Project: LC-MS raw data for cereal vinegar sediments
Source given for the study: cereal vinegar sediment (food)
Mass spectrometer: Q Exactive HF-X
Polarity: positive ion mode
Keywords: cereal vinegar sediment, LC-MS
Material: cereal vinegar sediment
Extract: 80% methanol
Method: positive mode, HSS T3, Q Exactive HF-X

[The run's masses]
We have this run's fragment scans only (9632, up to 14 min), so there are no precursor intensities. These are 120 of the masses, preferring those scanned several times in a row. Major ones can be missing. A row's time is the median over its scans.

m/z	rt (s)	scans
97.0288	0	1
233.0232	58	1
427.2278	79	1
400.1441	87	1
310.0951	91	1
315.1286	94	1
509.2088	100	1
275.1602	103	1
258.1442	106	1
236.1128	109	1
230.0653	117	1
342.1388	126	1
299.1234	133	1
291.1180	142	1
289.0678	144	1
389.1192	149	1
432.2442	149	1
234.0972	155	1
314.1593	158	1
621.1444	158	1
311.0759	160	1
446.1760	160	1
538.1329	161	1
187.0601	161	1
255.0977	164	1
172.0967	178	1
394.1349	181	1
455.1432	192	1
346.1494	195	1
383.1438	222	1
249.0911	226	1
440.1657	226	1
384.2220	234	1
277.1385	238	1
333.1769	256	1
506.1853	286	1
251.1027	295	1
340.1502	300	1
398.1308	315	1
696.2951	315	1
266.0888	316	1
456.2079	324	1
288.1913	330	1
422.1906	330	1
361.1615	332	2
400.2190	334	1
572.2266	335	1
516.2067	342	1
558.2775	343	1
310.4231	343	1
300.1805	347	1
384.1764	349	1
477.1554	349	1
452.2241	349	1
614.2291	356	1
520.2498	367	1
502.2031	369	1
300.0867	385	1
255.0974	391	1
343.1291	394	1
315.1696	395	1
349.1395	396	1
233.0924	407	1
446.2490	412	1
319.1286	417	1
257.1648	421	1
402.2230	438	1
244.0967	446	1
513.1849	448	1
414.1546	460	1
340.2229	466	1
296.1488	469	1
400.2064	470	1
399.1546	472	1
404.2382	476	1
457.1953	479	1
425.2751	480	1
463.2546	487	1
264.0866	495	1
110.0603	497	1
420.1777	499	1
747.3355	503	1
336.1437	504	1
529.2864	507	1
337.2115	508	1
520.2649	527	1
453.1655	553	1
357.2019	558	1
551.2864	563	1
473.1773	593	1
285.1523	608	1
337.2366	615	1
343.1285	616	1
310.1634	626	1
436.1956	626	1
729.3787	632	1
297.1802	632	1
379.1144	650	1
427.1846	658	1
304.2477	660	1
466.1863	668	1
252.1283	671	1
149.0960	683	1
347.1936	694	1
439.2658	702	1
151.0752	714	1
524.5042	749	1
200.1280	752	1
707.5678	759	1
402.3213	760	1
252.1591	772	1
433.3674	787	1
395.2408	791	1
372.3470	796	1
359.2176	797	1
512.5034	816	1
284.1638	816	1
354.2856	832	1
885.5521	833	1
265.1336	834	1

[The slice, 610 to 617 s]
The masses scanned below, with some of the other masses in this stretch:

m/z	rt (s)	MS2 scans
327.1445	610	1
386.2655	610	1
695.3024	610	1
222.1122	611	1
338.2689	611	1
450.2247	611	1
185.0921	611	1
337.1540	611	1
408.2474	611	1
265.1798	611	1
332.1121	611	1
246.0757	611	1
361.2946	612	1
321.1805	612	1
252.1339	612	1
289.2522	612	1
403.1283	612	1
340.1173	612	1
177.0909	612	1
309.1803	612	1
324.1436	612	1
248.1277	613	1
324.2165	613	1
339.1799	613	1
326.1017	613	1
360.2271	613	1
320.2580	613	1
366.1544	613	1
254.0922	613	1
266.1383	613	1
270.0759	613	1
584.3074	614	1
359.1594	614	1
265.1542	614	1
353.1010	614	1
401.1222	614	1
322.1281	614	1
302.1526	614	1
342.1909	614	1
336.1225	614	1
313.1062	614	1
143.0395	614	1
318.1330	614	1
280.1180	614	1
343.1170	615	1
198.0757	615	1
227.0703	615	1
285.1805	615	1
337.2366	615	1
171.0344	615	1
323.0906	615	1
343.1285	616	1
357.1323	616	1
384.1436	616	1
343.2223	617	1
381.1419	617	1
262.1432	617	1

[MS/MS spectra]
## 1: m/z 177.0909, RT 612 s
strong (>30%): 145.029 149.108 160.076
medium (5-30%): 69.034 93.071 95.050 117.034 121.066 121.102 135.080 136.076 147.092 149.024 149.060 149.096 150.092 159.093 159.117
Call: Best ion formula, uncertain: C11H13O2+.

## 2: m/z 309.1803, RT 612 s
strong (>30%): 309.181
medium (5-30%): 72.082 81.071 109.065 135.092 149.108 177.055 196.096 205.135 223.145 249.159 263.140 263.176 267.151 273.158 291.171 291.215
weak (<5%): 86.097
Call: Best ion formula, uncertain: C16H25N2O4+. This spectrum alone may not be enough to confirm it. Confidence 0.56.
Peak formulas, by exact mass: 309.181: precursor | 291.171: C16H23N2O3+ (loss of H2O) | 263.176: C15H23N2O2+ (loss of CH2O2) | 263.140: C14H19N2O3+ (loss of C2H6O) | 223.145: C12H19N2O2+ (loss of C4H6O2) | 205.135: C12H17N2O+ (loss of C4H8O3) | 177.055: C10H9O3+ (loss of C6H16N2O) | 149.108: C9H13N2+ (loss of C7H12O4) | 135.092: C8H11N2+ (loss of C8H14O4) | 109.065: C7H9O+ | 86.097: C5H12N+ | 81.071: C6H9+ | 72.082: C4H10N+

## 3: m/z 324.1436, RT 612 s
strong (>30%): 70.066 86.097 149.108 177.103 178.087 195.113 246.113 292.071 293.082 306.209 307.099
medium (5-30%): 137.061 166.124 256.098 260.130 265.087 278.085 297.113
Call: Neutral losses: CH2O2 + H2O to 260.130, C6H10O4 to 178.087. By mass alone: 149.108 C9H13N2+, 70.066 C4H8N+. Possible markers: 70.066 (proline immonium). No formula scored well. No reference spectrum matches.

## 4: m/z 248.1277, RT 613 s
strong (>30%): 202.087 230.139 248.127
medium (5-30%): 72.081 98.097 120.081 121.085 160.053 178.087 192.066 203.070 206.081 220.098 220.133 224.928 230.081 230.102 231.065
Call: Best ion formula, uncertain: C14H18NO3+.

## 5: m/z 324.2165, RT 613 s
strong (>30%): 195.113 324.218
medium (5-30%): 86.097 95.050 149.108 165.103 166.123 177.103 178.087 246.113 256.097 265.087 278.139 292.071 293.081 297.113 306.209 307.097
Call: Neutral losses: H2O to 306.209. By mass alone: 166.123 C10H16NO+, 149.108 C9H13N2+, 95.050 C6H7O+, 86.097 C5H12N+. Possible markers: 86.097 (leucine or isoleucine immonium). No formula scored well. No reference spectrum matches.

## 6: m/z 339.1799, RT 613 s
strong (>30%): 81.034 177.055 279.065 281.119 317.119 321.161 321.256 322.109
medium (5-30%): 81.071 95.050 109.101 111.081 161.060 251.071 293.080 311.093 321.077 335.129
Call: By mass alone: 111.081 C7H11O+, 109.101 C8H13+, 95.050 C6H7O+, 81.071 C6H9+, 81.034 C5H5O+. No formula scored well. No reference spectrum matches.

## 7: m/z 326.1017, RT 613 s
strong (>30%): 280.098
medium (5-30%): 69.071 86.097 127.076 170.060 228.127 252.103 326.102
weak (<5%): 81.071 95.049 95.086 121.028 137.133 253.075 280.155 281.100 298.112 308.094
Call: Ion C18H16NO5+, likely [M+H]+ of C18H15NO5; structure open. Confidence 0.82.
Peak formulas, by exact mass: 326.102: precursor | 280.098: C17H14NO3+ (loss of CH2O2) | 252.103: C16H14NO2+ (loss of C2H2O3) | 170.060: C11H8NO+ (loss of C7H8O4) | 81.071: C6H9+ | 69.071: C5H9+

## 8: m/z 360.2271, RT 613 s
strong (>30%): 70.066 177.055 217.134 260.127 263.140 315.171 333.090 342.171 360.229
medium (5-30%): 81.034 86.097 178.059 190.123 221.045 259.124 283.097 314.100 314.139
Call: Reads as metal adduct ion. Confidence 0.51.

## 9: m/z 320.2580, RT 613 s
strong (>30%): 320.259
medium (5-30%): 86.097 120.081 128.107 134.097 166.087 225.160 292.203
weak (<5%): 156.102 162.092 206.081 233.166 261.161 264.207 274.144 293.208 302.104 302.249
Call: Ion C20H34NO2+, likely [M+H]+ of C20H33NO2; structure open. Confidence 0.84.
Peak formulas, by exact mass: 320.259: precursor | 302.249: C20H32NO+ (loss of H2O) | 166.087: C9H12NO2+ (loss of C11H22) | 162.092: C10H12NO+ (loss of C10H22O) | 156.102: C8H14NO2+ (loss of C12H20) | 134.097: C9H12N+ (loss of C11H22O2) | 128.107: C7H14NO+ (loss of C13H20O) | 120.081: C8H10N+ | 86.097: C5H12N+

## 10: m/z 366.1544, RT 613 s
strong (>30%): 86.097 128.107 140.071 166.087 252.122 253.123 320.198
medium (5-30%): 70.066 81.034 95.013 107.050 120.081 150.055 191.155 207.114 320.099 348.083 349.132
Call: Best ion formula, uncertain: C18H24NO7+. Confidence 0.70.
Peak formulas, by exact mass: 253.123: C17H17O2+ | 166.087: C9H12NO2+ | 150.055: C8H8NO2+ | 140.071: C7H10NO2+ | 128.107: C7H14NO+ | 120.081: C8H10N+ | 107.050: C7H7O+ | 95.013: C5H3O2+ | 86.097: C5H12N+ | 81.034: C5H5O+ | 70.066: C4H8N+

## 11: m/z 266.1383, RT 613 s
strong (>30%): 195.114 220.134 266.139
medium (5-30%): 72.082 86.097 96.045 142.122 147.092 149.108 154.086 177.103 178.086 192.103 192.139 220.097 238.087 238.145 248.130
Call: Ion formula C14H20NO4+; adduct and structure open. Confidence 1.00.
Peak formulas, by exact mass: 266.139: precursor | 248.130: C14H18NO3+ (loss of H2O) | 238.145: C13H20NO3+ (loss of CO) | 220.134: C13H18NO2+ (loss of CH2O2) | 220.097: C12H14NO3+ (loss of C2H6O) | 192.139: C12H18NO+ (loss of C2H2O3) | 192.103: C11H14NO2+ (loss of C3H6O2) | 178.086: C10H12NO2+ (loss of C4H8O2) | 154.086: C8H12NO2+ (loss of C6H8O2) | 142.122: C8H16NO+ (loss of C6H4O3) | 96.045: C5H6NO+ (loss of C9H14O3) | 86.097: C5H12N+ (loss of C9H8O4) | 72.082: C4H10N+ (loss of C10H10O4)

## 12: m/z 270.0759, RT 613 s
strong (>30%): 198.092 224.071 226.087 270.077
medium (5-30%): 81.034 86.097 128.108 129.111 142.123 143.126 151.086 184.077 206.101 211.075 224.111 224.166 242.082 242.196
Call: Ion formula C15H12NO4+; adduct and structure open. Confidence 0.98.
Peak formulas, by exact mass: 270.077: precursor | 242.082: C14H12NO3+ (loss of CO) | 226.087: C14H12NO2+ (loss of CO2) | 224.071: C14H10NO2+ (loss of CH2O2) | 211.075: C14H11O2+ (loss of CHNO2) | 198.092: C13H12NO+ (loss of C2O3) | 184.077: C12H10NO+ (loss of C3H2O3) | 81.034: C5H5O+ (loss of C10H7NO3)

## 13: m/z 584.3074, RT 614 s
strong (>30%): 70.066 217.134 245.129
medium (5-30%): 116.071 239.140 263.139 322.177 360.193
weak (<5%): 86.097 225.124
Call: Ion C30H42N5O7+, likely [M+H]+ of C30H41N5O7; structure open. Confidence 0.99. Class: Polypeptides.
Peak formulas, by exact mass: 360.193: C19H26N3O4+ | 322.177: C16H24N3O4+ | 263.139: C14H19N2O3+ | 245.129: C14H17N2O2+ | 239.140: C12H19N2O3+ | 217.134: C13H17N2O+ | 116.071: C5H10NO2+ | 70.066: C4H8N+
Candidates for C30H41N5O7 [M+H]+, with the chance of each: CCC(C)C(NC(=O)C1CCC(=O)N1)C(=O)N1CCCC1C(=O)NC(Cc1ccccc1)C(=O)N1CCCC1C(=O)O (in silico) (12%) | not listed (88%)

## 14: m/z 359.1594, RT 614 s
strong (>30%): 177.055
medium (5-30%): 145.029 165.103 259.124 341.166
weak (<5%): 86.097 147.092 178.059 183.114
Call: Best ion formula, uncertain: C19H23N2O5+. Another ion of the same compound would help confirm this. Confidence 0.87.
Peak formulas, by exact mass: 259.124: C18H15N2+ | 183.114: C9H15N2O2+ (loss of C10H8O3) | 177.055: C10H9O3+ (loss of C9H14N2O2) | 165.103: C9H13N2O+ (loss of C10H10O4) | 145.029: C9H5O2+

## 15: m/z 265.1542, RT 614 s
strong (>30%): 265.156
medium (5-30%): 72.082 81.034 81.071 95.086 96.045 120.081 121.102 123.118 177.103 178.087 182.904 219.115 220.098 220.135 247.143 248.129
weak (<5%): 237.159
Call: Ion formula C14H21N2O3+; adduct and structure open. Confidence 0.99.
Peak formulas, by exact mass: 265.156: precursor | 248.129: C14H18NO3+ (loss of NH3) | 220.135: C13H18NO2+ (loss of CH3NO) | 220.098: C12H14NO3+ (loss of C2H7N) | 178.087: C10H12NO2+ (loss of C4H9NO) | 177.103: C10H13N2O+ (loss of C4H8O2) | 123.118: C9H15+ (loss of C5H6N2O3) | 121.102: C9H13+ (loss of C5H8N2O3) | 120.081: C8H10N+ (loss of C6H11NO3) | 96.045: C5H6NO+ (loss of C9H15NO2) | 95.086: C7H11+ (loss of C7H10N2O3) | 81.071: C6H9+ (loss of C8H12N2O3) | 81.034: C5H5O+ (loss of C9H16N2O2) | 72.082: C4H10N+ (loss of C10H11NO3)

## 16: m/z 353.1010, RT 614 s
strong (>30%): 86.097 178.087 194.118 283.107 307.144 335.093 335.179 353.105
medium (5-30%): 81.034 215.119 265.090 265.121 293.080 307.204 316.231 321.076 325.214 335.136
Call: Neutral losses: H2O to 335.093, CH4O to 321.076. By mass alone: 86.097 C5H12N+, 81.034 C5H5O+. Possible markers: 86.097 (leucine or isoleucine immonium). No formula scored well. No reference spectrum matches.

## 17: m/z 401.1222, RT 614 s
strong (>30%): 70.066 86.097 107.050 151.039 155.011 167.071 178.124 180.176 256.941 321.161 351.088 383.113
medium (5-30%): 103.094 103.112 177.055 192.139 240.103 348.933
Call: Neutral losses: H2O to 383.113. By mass alone: 167.071 C9H11O3+, 151.039 C8H7O3+, 107.050 C7H7O+, 103.112 C6H15O+, 86.097 C5H12N+, 70.066 C4H8N+. Possible markers: 86.097 (leucine or isoleucine immonium), 70.066 (proline immonium). Candidate ion formulas, none certain: C13H25N2O10S+ 0.17. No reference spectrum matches.

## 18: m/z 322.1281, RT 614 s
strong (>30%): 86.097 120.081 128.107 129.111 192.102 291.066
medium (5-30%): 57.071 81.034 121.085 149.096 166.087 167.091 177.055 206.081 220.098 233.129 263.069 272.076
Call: Ion C16H20NO6+, likely [M+H]+ of C16H19NO6; structure open. A better scan would help confirm this. Confidence 0.80.
Peak formulas, by exact mass: 220.098: C12H14NO3+ (loss of C4H6O3) | 206.081: C11H12NO3+ (loss of C5H8O3) | 192.102: C11H14NO2+ (loss of C5H6O4) | 177.055: C10H9O3+ (loss of C6H11NO3) | 167.091: C6H15O5+ (loss of C10H5NO) | 166.087: C9H12NO2+ (loss of C7H8O4) | 149.096: C10H13O+ (loss of C6H7NO5) | 128.107: C7H14NO+ (loss of C9H6O5) | 120.081: C8H10N+ | 86.097: C5H12N+ | 81.034: C5H5O+ | 57.071: C4H9+

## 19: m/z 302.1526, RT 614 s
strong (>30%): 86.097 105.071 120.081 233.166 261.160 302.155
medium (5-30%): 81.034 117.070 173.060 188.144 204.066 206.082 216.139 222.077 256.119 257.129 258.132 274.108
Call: By mass alone: 120.081 C8H10N+, 117.070 C9H9+, 105.071 C8H9+, 86.097 C5H12N+, 81.034 C5H5O+. Possible markers: 120.081 (phenylalanine immonium), 86.097 (leucine or isoleucine immonium). No formula scored well. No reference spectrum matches.

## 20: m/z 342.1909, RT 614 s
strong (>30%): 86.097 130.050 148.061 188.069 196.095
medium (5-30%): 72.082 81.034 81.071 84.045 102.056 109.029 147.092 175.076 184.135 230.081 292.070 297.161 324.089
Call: Ion C17H28NO6+, likely [M+H]+ of C17H27NO6; structure open. Confidence 0.85.
Peak formulas, by exact mass: 184.135: C10H18NO2+ (loss of C7H10O4) | 175.076: C11H11O2+ | 148.061: C5H10NO4+ (loss of C12H18O2) | 130.050: C5H8NO3+ | 109.029: C6H5O2+ | 102.056: C4H8NO2+ | 86.097: C5H12N+ | 84.045: C4H6NO+ | 81.071: C6H9+ | 81.034: C5H5O+ | 72.082: C4H10N+

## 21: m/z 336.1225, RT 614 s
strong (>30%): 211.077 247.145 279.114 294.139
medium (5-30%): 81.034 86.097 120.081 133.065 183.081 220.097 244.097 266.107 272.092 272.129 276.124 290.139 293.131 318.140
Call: By mass alone: 120.081 C8H10N+, 86.097 C5H12N+, 81.034 C5H5O+. Possible markers: 86.097 (leucine or isoleucine immonium). No formula scored well. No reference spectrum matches.

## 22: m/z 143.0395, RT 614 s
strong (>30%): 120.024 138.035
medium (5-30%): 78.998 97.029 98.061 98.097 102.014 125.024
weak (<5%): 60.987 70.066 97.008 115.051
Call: By mass alone: 98.061 C5H8NO+. No formula scored well. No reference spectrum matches.

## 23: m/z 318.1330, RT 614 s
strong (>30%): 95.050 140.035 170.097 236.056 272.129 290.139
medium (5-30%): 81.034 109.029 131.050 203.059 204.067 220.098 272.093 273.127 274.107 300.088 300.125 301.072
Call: Ion C17H20NO5+, likely [M+H]+ of C17H19NO5; structure open. Confidence 0.84.
Peak formulas, by exact mass: 300.125: C17H18NO4+ (loss of H2O) | 290.139: C16H20NO4+ (loss of CO) | 272.129: C16H18NO3+ (loss of CH2O2) | 272.093: C15H14NO4+ (loss of C2H6O) | 236.056: C11H10NO5+ (loss of C6H10) | 220.098: C12H14NO3+ (loss of C5H6O2) | 204.067: C11H10NO3+ (loss of C6H10O2) | 203.059: C11H9NO3+• | 170.097: C12H12N+ (loss of C5H8O5) | 140.035: C6H6NO3+ (loss of C11H14O2) | 131.050: C9H7O+ (loss of C8H13NO4) | 109.029: C6H5O2+ | 95.050: C6H7O+ | 81.034: C5H5O+

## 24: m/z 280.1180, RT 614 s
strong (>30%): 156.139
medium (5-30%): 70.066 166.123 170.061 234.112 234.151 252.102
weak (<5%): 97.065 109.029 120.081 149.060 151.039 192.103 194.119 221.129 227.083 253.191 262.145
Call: Ion C14H18NO5+, likely [M+H]+ of C14H17NO5; structure open.

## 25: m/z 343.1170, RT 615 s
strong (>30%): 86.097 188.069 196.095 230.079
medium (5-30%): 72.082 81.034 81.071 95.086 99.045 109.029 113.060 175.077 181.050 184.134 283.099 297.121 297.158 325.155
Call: By mass alone: 113.060 C6H9O2+, 109.029 C6H5O2+, 99.045 C5H7O2+, 95.086 C7H11+, 86.097 C5H12N+, 81.071 C6H9+, 81.034 C5H5O+, 72.082 C4H10N+. Possible markers: 86.097 (leucine or isoleucine immonium). No formula scored well. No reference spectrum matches.

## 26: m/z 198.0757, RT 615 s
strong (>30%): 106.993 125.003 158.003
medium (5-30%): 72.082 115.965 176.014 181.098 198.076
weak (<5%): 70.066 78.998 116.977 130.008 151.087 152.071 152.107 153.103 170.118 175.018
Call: Best ion formula, uncertain: C9H12NO4+. This spectrum alone may not be enough to confirm it. Much of the strong signal is not assigned to this ion.

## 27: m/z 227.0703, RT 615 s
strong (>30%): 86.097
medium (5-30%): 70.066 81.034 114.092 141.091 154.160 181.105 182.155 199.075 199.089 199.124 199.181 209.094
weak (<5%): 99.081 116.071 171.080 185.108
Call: By mass alone: 86.097 C5H12N+, 81.034 C5H5O+, 70.066 C4H8N+. No formula scored well. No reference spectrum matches.

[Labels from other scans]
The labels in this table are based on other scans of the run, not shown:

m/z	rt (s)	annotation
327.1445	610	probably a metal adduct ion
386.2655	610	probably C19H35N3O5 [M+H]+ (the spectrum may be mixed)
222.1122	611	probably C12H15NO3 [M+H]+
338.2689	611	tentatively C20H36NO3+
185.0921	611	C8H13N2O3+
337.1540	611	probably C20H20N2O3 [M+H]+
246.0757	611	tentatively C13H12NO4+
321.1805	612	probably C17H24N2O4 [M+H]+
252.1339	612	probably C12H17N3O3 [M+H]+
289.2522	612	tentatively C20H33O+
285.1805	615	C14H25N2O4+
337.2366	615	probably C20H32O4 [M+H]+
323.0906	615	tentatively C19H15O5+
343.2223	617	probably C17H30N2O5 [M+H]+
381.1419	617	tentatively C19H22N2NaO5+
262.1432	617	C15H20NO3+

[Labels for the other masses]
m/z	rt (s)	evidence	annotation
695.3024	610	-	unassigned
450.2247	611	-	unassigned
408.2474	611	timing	probably [M+Na]+ of the molecule that gives 386.2655 (C19H35N3O5)
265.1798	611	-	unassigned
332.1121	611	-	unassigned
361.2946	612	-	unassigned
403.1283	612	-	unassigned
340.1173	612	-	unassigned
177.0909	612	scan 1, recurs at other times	tentatively C11H13O2+ (perhaps background, or a peak's tail)
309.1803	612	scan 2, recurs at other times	tentatively C16H25N2O4+ (perhaps background, or a peak's tail)
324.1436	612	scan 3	unassigned
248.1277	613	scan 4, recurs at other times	tentatively C14H18NO3+ (perhaps background, or a peak's tail)
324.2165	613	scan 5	unassigned
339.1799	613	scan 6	unassigned
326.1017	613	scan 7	probably C18H15NO5 [M+H]+
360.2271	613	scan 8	probably a metal adduct ion
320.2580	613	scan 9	probably C20H33NO2 [M+H]+
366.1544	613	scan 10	tentatively C18H24NO7+
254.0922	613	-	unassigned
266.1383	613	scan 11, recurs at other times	C14H20NO4+ (perhaps background, or a peak's tail)
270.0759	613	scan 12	C15H12NO4+
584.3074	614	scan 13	probably C30H41N5O7 [M+H]+
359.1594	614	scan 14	tentatively C19H23N2O5+
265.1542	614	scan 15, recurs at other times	C14H21N2O3+ (perhaps background, or a peak's tail)
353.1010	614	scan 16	unassigned
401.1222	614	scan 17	unassigned
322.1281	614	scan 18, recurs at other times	probably C16H19NO6 [M+H]+ (perhaps background, or a peak's tail)
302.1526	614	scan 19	unassigned
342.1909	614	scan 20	probably C17H27NO6 [M+H]+
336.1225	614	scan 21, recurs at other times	unassigned (perhaps background, or a peak's tail)
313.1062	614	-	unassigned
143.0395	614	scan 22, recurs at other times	unassigned (perhaps background, or a peak's tail)
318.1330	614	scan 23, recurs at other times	probably C17H19NO5 [M+H]+ (perhaps background, or a peak's tail)
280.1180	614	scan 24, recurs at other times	probably C14H17NO5 [M+H]+ (perhaps background, or a peak's tail)
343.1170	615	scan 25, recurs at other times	unassigned (perhaps background, or a peak's tail)
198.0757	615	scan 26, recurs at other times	tentatively C9H12NO4+ (the spectrum may be mixed) (perhaps background, or a peak's tail)
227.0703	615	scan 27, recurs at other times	unassigned (perhaps background, or a peak's tail)
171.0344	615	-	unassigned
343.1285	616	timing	probably [M+NH4]+ of the molecule that gives 326.1017 (C18H15NO5)
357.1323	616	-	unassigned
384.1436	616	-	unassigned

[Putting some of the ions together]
- At 610 s, 2 masses probably come from one molecule, C19H35N3O5: 386.2655 [M+H]+ and 408.2474 [M+Na]+.
- At 613 s, 2 masses probably come from one molecule, C18H15NO5: 326.1017 [M+H]+ and 343.1285 [M+NH4]+.